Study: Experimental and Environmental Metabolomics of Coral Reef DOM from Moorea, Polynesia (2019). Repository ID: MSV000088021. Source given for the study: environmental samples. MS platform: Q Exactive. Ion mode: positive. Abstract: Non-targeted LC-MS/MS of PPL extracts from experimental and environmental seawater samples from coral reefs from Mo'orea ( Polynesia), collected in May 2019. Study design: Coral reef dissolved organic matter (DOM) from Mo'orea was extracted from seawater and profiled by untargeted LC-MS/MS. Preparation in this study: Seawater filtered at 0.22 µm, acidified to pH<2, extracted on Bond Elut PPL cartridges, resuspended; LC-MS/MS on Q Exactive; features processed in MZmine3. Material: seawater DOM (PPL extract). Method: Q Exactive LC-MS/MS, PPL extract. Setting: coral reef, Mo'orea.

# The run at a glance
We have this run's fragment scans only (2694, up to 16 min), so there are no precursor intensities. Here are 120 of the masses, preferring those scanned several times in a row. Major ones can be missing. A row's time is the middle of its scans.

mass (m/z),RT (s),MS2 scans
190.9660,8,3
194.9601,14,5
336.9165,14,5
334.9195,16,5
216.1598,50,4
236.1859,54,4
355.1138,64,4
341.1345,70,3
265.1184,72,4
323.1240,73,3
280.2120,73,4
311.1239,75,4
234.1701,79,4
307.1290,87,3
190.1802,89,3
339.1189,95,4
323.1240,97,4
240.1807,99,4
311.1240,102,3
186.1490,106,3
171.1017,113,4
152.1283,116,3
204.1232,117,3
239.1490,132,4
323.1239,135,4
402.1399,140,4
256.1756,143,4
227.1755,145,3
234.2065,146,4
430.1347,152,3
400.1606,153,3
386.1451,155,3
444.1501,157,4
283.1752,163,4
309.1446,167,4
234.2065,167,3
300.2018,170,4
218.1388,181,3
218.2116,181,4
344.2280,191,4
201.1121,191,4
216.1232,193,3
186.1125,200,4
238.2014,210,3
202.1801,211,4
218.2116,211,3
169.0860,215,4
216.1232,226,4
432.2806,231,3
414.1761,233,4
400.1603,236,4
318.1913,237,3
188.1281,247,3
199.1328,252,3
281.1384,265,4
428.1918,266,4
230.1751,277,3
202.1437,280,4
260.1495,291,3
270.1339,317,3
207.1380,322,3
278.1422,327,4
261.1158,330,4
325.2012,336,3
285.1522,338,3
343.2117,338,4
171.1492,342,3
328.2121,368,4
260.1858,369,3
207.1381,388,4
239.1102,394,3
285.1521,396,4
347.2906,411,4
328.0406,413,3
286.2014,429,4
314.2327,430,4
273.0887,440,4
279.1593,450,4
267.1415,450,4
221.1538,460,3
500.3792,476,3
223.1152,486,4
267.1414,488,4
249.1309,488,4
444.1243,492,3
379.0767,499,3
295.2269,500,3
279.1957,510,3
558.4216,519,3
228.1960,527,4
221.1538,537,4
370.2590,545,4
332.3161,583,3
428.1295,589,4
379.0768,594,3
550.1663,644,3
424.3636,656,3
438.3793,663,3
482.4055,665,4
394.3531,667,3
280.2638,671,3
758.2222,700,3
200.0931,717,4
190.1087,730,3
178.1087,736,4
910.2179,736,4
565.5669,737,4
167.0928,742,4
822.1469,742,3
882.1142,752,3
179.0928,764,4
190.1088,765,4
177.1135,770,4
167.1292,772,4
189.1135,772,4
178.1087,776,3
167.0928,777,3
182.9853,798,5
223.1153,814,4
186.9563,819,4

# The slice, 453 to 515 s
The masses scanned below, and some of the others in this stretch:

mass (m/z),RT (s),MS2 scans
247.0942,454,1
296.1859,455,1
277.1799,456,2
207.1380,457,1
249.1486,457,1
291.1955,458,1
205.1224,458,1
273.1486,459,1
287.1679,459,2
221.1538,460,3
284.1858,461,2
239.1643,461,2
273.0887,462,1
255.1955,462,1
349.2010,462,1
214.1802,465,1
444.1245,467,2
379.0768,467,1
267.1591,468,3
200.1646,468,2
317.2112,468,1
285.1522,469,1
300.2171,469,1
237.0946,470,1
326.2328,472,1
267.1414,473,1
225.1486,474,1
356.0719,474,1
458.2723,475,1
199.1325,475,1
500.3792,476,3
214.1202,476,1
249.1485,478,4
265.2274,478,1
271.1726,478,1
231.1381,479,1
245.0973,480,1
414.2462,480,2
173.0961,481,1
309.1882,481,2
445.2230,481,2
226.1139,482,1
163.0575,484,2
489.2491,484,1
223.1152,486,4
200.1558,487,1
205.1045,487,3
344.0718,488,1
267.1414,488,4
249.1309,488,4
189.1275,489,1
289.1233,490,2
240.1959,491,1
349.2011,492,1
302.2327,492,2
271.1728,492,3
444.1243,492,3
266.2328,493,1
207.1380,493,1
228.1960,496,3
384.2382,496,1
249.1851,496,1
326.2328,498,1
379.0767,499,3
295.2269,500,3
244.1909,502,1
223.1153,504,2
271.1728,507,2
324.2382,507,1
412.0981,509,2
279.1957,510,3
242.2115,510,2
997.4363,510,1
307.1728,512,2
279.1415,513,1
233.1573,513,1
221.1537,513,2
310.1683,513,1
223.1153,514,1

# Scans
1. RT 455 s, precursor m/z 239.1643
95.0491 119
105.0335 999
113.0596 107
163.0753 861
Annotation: Ion C14H23O3+, likely [M+H]+ of C14H22O3; structure open.
Peaks:
- 113.0596 C6H9O2+
- 105.0335 C7H5O+
- 95.0491 C6H7O+

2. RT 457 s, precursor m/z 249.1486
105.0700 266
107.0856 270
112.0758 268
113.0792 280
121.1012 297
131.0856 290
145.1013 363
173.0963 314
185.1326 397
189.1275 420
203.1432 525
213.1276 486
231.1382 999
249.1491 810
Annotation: Ion C15H21O3+, likely [M+H]+ of C15H20O3; structure open. Likely class: Prenol lipids.
Peaks:
- 249.1491 precursor
- 231.1382 C15H19O2+
- 213.1276 C15H17O+
- 203.1432 C14H19O+
- 189.1275 C13H17O+
- 185.1326 C14H17+
- 173.0963 C12H13O+
- 145.1013 C11H13+
- 131.0856 C10H11+
- 107.0856 C8H11+
- 105.0700 C8H9+

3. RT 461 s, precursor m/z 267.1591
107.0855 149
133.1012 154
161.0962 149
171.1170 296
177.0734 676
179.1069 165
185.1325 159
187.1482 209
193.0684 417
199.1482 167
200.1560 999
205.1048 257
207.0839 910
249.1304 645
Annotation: The ion is C15H23O4+.

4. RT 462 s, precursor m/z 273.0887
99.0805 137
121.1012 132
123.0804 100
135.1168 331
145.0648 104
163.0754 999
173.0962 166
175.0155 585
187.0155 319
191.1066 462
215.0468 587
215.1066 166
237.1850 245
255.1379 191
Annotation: Ion formula probably C12H18O5P+. This scan alone may not settle the call.
Peaks:
- 215.0468 C9H12O4P+
- 191.1066 C12H15O2+
- 187.0155 C7H8O4P+
- 175.0155 C6H8O4P+
- 173.0962 C12H13O+
- 163.0754 C10H11O2+
- 145.0648 C10H9O+
- 135.1168 C10H15+
- 99.0805 C6H11O+

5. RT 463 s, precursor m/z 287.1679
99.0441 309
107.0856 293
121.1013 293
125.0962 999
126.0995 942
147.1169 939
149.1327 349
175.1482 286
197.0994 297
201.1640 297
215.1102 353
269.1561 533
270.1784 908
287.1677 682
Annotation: Small ions: 149.1327 C11H17+, 125.0962 C8H13O+, 107.0856 C8H11+, 99.0441 C5H7O2+.

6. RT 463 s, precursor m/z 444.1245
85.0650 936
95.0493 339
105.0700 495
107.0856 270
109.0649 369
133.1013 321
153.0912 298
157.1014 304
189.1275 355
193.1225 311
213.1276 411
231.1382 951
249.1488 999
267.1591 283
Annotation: Tentative formulas, best first: C17H22N3O11+, score 0.16. Small ions: 157.1014 C12H13+, 153.0912 C9H13O2+, 109.0649 C7H9O+, 107.0856 C8H11+, 105.0700 C8H9+, 95.0493 C6H7O+, 85.0650 C5H9O+.

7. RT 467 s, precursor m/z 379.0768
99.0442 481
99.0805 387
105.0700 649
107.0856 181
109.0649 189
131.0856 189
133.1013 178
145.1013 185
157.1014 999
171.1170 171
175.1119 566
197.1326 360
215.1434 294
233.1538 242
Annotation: Tentative formulas, best first: C16H20BrN4O2+, score 0.71; C19H20ClO4S+, score 0.11. If right, neutral C16H19BrN4O2, [M+H]+. Under C16H20BrN4O2+: assigned product ions: 175.1119 C12H15O+, 171.1170 C13H15+, 157.1014 C12H13+, 145.1013 C11H13+, 131.0856 C10H11+, 109.0649 C7H9O+, 107.0856 C8H11+, 105.0700 C8H9+, 99.0805 C6H11O+, 99.0442 C5H7O2+.

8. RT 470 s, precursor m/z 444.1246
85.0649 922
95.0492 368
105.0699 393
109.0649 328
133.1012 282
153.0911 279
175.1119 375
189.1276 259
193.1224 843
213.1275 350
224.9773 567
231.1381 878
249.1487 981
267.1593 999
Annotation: Small ions: 153.0911 C9H13O2+, 109.0649 C7H9O+, 105.0699 C8H9+, 95.0492 C6H7O+, 85.0649 C5H9O+.

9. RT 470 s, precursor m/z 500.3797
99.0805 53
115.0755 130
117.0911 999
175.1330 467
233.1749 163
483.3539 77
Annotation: [M+NH4]+ of C24H50O9, probably PPG (8), CC(O)COC(C)COC(C)COC(C)COC(C)COC(C)COC(C)COC(C)CO. Likely class: Organooxygen compounds.
Peaks:
- 483.3539 C24H51O9+
- 233.1749 C12H25O4+
- 175.1330 C9H19O3+
- 117.0911 C6H13O2+
- 115.0755 C6H11O2+
- 99.0805 C6H11O+
Candidates for C24H50O9 [M+NH4]+, with the chance of each:
- PPG (8), CC(O)COC(C)COC(C)COC(C)COC(C)COC(C)COC(C)COC(C)CO 0.76
- OCCCOCCCOCCCOCCCOCCCOCCCOCCCOCCCO 0.05
- CC(O)COC(C)COC(C)COC(C)COCC(C)OCC(C)OCC(C)OCC(C)O 0.04
- other 0.15

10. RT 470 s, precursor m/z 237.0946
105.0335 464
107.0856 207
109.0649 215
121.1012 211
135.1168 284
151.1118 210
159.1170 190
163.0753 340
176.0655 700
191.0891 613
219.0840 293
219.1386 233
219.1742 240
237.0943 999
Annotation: Ion C13H17O2S+, likely [M+H]+ of C13H16O2S; structure open.
Peaks:
- 237.0943 precursor
- 219.0840 C13H15OS+
- 191.0891 C12H15S+
- 176.0655 C11H12S+•
- 163.0753 C10H11O2+
- 159.1170 C12H15+
- 151.1118 C10H15O+
- 135.1168 C10H15+
- 109.0649 C7H9O+
- 107.0856 C8H11+
- 105.0335 C7H5O+

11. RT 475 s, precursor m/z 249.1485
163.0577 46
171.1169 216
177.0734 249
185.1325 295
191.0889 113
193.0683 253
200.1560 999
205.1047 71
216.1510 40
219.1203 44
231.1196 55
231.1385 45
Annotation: Ion C15H21O3+, likely [M+H]+ of C15H20O3; structure open.

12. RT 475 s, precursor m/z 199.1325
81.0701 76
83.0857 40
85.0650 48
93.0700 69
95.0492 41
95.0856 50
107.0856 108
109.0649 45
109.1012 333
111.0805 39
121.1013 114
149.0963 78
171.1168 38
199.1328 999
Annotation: Ion C11H19O3+, likely [M+H]+ of C11H18O3; structure open.
Peaks:
- 199.1328 precursor
- 149.0963 C10H13O+
- 111.0805 C7H11O+
- 109.1012 C8H13+
- 109.0649 C7H9O+
- 107.0856 C8H11+
- 95.0856 C7H11+
- 95.0492 C6H7O+
- 93.0700 C7H9+
- 85.0650 C5H9O+
- 83.0857 C6H11+
- 81.0701 C6H9+

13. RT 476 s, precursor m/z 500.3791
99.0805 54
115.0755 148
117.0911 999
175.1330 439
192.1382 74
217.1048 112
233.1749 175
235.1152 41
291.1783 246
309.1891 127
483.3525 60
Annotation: [M+NH4]+ of C24H50O9, probably PPG (8), CC(O)COC(C)COC(C)COC(C)COC(C)COC(C)COC(C)COC(C)CO. Likely class: Organooxygen compounds.
Peaks:
- 483.3525 C24H51O9+
- 233.1749 C12H25O4+
- 192.1382 C12H18NO+
- 175.1330 C9H19O3+
- 117.0911 C6H13O2+
- 115.0755 C6H11O2+
- 99.0805 C6H11O+
Candidates for C24H50O9 [M+NH4]+, with the chance of each:
- PPG (8), CC(O)COC(C)COC(C)COC(C)COC(C)COC(C)COC(C)COC(C)CO 0.75
- OCCCOCCCOCCCOCCCOCCCOCCCOCCCOCCCO 0.05
- CC(O)COC(C)COC(C)COC(C)COCC(C)OCC(C)OCC(C)OCC(C)O 0.04
- other 0.16

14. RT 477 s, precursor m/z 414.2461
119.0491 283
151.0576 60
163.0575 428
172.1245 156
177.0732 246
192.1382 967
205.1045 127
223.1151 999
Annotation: Tentative formulas, best first: C25H36NO2S+, score 0.90. If right, neutral C25H35NO2S, [M+H]+. Under C25H36NO2S+: fragments: 223.1151 C13H19OS+, 205.1045 C13H17S+, 192.1382 C12H18NO+, 177.0732 C11H13S+, 163.0575 C10H11S+, 151.0576 C9H11S+, 119.0491 C8H7O+.

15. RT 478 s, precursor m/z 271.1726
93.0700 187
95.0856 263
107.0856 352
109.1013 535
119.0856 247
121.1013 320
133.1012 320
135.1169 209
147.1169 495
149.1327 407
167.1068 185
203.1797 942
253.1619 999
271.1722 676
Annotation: Ion formula probably C15H27O2S+. This scan alone may not settle the call.
Peaks:
- 271.1722 precursor
- 253.1619 C15H25OS+
- 203.1797 C15H23+
- 167.1068 C10H15O2+
- 149.1327 C11H17+
- 147.1169 C11H15+
- 135.1169 C10H15+
- 119.0856 C9H11+
- 109.1013 C8H13+
- 107.0856 C8H11+
- 95.0856 C7H11+
- 93.0700 C7H9+

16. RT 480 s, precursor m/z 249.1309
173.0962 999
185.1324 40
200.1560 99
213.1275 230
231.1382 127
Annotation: Ion formula probably C15H21OS+.
Peaks:
- 213.1275 C15H17O+
- 185.1324 C14H17+
- 173.0962 C12H13O+

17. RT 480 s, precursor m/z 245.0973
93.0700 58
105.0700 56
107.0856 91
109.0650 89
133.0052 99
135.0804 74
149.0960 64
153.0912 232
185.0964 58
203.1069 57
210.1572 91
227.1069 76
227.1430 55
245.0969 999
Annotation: Ion C13H18NaOS+, likely [M+Na]+ of C13H18OS; structure open. This ion alone may not settle the call.
Peaks:
- 245.0969 precursor
- 149.0960 C10H13O+
- 135.0804 C9H11O+
- 109.0650 C7H9O+
- 107.0856 C8H11+
- 105.0700 C8H9+
- 93.0700 C7H9+

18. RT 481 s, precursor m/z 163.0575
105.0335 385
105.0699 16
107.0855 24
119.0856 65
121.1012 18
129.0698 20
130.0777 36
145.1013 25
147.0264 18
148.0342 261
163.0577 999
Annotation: The ion is C10H11S+. Possibly formed in the source.

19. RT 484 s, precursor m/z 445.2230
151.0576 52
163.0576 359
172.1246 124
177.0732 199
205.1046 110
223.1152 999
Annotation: Appears at about the same time as scan 17, and the two masses fit one molecule, C13H18OS, as [M+Na]+ there and [2M+H]+ here. So this ion is probably C26H37O2S2+.
Peaks:
- 223.1152 C13H19OS+
- 205.1046 C13H17S+
- 177.0732 C11H13S+
- 172.1246 C13H16+•
- 163.0576 C10H11S+
- 151.0576 C9H11S+

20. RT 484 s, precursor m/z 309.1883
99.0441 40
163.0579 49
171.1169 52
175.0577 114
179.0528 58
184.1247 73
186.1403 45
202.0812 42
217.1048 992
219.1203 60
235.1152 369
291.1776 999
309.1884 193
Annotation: Tentative formulas, best first: C18H29O2S+, score 0.09. Losses from the precursor: H2O to 291.1776.

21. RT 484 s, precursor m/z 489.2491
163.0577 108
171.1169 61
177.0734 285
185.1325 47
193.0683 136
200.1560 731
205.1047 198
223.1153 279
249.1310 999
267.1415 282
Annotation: Tentative formulas, best first: C28H41O3S2+, score 0.08. Small ions: 171.1169 C13H15+.

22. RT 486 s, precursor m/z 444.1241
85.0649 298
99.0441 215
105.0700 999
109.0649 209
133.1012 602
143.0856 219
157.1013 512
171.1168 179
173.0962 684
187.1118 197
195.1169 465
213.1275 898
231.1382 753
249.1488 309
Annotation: Tentative formulas, best first: C26H19FNO5+, score 0.10. Small ions: 171.1168 C13H15+, 157.1013 C12H13+, 143.0856 C11H11+, 109.0649 C7H9O+, 105.0700 C8H9+, 99.0441 C5H7O2+, 85.0649 C5H9O+.

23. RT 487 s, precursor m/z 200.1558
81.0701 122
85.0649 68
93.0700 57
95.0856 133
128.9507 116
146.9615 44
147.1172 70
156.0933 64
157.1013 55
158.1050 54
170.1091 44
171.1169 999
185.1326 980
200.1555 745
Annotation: Small ions: 171.1169 C13H15+, 157.1013 C12H13+, 147.1172 C11H15+.

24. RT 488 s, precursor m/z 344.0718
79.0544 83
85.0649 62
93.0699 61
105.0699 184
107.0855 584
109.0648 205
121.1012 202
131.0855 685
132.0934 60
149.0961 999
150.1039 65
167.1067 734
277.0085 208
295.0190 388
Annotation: Tentative formulas, best first: C15H19ClNO4S+, score 0.16. Small ions: 131.0855 C10H11+, 109.0648 C7H9O+, 107.0855 C8H11+, 105.0699 C8H9+, 93.0699 C7H9+, 85.0649 C5H9O+, 79.0544 C6H7+.

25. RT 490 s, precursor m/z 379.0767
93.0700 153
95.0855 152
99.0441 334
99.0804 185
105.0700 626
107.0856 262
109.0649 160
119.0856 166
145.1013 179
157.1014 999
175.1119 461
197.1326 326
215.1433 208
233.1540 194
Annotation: Small ions: 157.1014 C12H13+, 145.1013 C11H13+, 119.0856 C9H11+, 109.0649 C7H9O+, 107.0856 C8H11+, 105.0700 C8H9+, 99.0804 C6H11O+, 99.0441 C5H7O2+, 95.0855 C7H11+, 93.0700 C7H9+.

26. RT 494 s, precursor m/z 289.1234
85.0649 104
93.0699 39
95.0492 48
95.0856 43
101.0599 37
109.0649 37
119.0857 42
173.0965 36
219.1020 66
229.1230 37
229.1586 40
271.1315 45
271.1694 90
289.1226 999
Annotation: Ion C15H22NaO2S+, likely [M+Na]+ of C15H22O2S; structure open. This ion alone may not settle the call.
Peaks:
- 289.1226 precursor
- 173.0965 C12H13O+
- 119.0857 C9H11+
- 109.0649 C7H9O+
- 101.0599 C5H9O2+
- 95.0856 C7H11+
- 95.0492 C6H7O+
- 93.0699 C7H9+
- 85.0649 C5H9O+

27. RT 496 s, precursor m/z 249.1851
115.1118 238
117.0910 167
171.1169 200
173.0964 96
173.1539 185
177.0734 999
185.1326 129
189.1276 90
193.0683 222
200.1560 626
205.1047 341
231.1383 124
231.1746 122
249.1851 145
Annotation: The ion is C16H25O2+.

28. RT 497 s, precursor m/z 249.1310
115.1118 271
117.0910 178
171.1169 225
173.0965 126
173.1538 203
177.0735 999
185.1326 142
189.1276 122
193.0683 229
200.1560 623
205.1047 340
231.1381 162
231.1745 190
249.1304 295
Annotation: Ion formula probably C15H21OS+.
Peaks:
- 249.1304 precursor
- 205.1047 C13H17S+
- 200.1560 C15H20+•
- 193.0683 C11H13OS+
- 189.1276 C13H17O+
- 185.1326 C14H17+
- 177.0735 C11H13S+
- 173.0965 C12H13O+
- 171.1169 C13H15+
- 115.1118 C7H15O+

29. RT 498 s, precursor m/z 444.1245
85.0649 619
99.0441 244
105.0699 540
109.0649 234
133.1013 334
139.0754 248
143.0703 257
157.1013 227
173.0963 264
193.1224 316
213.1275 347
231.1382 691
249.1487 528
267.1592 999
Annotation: Small ions: 157.1013 C12H13+, 143.0703 C7H11O3+, 139.0754 C8H11O2+, 109.0649 C7H9O+, 105.0699 C8H9+, 99.0441 C5H7O2+, 85.0649 C5H9O+.

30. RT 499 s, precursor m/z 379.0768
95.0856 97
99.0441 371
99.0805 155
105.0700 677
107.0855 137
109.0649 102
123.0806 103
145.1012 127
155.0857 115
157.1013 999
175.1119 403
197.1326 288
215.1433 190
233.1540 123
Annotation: Tentative formulas, best first: C19H20ClO4S+, score 0.12; C16H15N2O9+, score 0.11. Small ions: 157.1013 C12H13+, 155.0857 C12H11+, 145.1012 C11H13+, 109.0649 C7H9O+, 107.0855 C8H11+, 105.0700 C8H9+, 99.0805 C6H11O+, 99.0441 C5H7O2+, 95.0856 C7H11+.

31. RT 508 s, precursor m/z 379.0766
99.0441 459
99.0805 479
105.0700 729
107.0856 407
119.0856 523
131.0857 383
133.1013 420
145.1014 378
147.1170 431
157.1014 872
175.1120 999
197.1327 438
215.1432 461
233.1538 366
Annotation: Small ions: 157.1014 C12H13+, 147.1170 C11H15+, 145.1014 C11H13+, 131.0857 C10H11+, 119.0856 C9H11+, 107.0856 C8H11+, 105.0700 C8H9+, 99.0805 C6H11O+, 99.0441 C5H7O2+.

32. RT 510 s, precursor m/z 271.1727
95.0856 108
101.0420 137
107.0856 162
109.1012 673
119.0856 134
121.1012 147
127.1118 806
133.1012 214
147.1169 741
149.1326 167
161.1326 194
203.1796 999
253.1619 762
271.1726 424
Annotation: Ion formula probably C15H27O2S+. This scan alone may not settle the call.
Peaks:
- 271.1726 precursor
- 253.1619 C15H25OS+
- 203.1796 C15H23+
- 161.1326 C12H17+
- 149.1326 C11H17+
- 147.1169 C11H15+
- 127.1118 C8H15O+
- 119.0856 C9H11+
- 109.1012 C8H13+
- 107.0856 C8H11+
- 101.0420 C5H9S+
- 95.0856 C7H11+

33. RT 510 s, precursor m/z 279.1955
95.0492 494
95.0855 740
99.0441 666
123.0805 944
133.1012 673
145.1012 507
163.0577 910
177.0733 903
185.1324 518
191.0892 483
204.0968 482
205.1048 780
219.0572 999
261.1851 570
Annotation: The ion is C17H27O3+.
Peaks:
- 261.1851 C17H25O2+
- 185.1324 C14H17+
- 145.1012 C11H13+
- 99.0441 C5H7O2+
- 95.0855 C7H11+
- 95.0492 C6H7O+

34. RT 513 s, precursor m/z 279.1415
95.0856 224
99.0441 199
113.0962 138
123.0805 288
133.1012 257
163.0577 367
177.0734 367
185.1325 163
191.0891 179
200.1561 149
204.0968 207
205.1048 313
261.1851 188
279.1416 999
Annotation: Tentative formulas, best first: C16H23O2S+, score 0.61. Under C16H23O2S+: fragment formulas: 205.1048 C13H17S+, 191.0891 C12H15S+, 185.1325 C14H17+, 177.0734 C11H13S+, 163.0577 C10H11S+, 113.0962 C7H13O+, 99.0441 C5H7O2+, 95.0856 C7H11+.

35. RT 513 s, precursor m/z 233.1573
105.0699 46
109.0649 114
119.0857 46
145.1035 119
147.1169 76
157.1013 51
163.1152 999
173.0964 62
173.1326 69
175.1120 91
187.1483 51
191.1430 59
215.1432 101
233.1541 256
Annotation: Ion formula probably C12H25O2S+. This ion alone may not settle the call.
Peaks:
- 163.1152 C8H19OS+
- 147.1169 C11H15+
- 119.0857 C9H11+
- 109.0649 C7H9O+
- 105.0699 C8H9+

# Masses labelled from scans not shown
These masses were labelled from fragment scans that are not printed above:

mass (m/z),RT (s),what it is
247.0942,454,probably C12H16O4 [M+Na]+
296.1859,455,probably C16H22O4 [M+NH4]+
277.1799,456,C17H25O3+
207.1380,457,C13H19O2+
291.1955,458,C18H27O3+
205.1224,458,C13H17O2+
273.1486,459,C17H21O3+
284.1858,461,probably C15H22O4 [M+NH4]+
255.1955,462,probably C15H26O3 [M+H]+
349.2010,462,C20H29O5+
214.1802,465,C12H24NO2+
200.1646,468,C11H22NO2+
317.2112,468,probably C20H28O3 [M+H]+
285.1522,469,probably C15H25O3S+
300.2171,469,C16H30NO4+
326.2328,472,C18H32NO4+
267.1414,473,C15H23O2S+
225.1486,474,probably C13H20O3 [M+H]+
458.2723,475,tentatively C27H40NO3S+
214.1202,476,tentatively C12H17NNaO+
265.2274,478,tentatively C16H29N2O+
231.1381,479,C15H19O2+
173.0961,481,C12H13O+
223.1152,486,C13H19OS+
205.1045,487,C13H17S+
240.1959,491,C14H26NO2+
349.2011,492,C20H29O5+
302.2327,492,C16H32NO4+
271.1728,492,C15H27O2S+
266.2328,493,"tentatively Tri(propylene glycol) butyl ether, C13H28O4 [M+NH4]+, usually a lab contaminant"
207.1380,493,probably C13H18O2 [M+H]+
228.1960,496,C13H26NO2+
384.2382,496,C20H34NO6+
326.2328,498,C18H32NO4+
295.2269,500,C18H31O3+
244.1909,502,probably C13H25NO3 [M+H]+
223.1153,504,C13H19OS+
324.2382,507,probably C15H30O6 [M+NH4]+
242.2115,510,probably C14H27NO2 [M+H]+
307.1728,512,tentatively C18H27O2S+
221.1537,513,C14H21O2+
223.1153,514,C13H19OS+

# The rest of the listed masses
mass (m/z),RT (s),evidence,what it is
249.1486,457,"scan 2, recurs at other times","probably C15H20O3 [M+H]+ (perhaps background, or a peak's tail)"
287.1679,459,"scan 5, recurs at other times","unknown (perhaps background, or a peak's tail)"
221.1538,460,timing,probably [M+H-H2O]+ of the molecule that gives 239.1643 (C14H22O3)
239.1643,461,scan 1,probably C14H22O3 [M+H]+
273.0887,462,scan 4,tentatively C12H18O5P+
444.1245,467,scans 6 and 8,unknown
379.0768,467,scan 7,unknown
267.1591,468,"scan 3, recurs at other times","probably C15H23O4+ (perhaps background, or a peak's tail)"
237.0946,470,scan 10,probably C13H16O2S [M+H]+
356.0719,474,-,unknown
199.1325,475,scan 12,probably C11H18O3 [M+H]+
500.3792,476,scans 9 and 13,"likely PPG (8), C24H50O9 [M+NH4]+, usually a lab contaminant"
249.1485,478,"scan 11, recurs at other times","probably C15H20O3 [M+H]+ (perhaps background, or a peak's tail)"
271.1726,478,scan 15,tentatively C15H27O2S+
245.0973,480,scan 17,probably C13H18OS [M+Na]+
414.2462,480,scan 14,unknown
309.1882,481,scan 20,unknown
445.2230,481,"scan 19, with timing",probably [2M+H]+ of the molecule that gives 245.0973 (C13H18OS)
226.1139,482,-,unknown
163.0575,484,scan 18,probably C10H11S+
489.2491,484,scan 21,unknown
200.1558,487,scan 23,unknown
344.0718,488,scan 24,unknown
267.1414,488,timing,probably [M+H]+ of the molecule that gives 289.1233 (C15H22O2S)
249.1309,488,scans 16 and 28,tentatively C15H21OS+
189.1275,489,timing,probably [M+H-H2O]+ of the molecule that gives 207.1380 (C13H18O2)
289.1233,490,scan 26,probably C15H22O2S [M+Na]+
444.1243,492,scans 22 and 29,unknown
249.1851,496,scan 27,probably C16H25O2+
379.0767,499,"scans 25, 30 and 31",unknown
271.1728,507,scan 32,tentatively C15H27O2S+
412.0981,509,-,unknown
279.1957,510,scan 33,C17H27O3+
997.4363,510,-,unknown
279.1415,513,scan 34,unknown
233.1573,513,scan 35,tentatively C12H25O2S+
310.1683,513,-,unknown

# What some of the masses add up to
- At 461 s, 2 masses probably come from one molecule, C14H22O3: 239.1643 [M+H]+ and 221.1538 [M+H-H2O]+.
- At 480 s, 2 masses probably come from one molecule, C13H18OS: 245.0973 [M+Na]+ and 445.2230 [2M+H]+.
- At 490 s, 2 masses probably come from one molecule, C15H22O2S: 289.1233 [M+Na]+ and 267.1414 [M+H]+.
- At 493 s, 2 masses probably come from one molecule, C13H18O2: 207.1380 [M+H]+ and 189.1275 [M+H-H2O]+.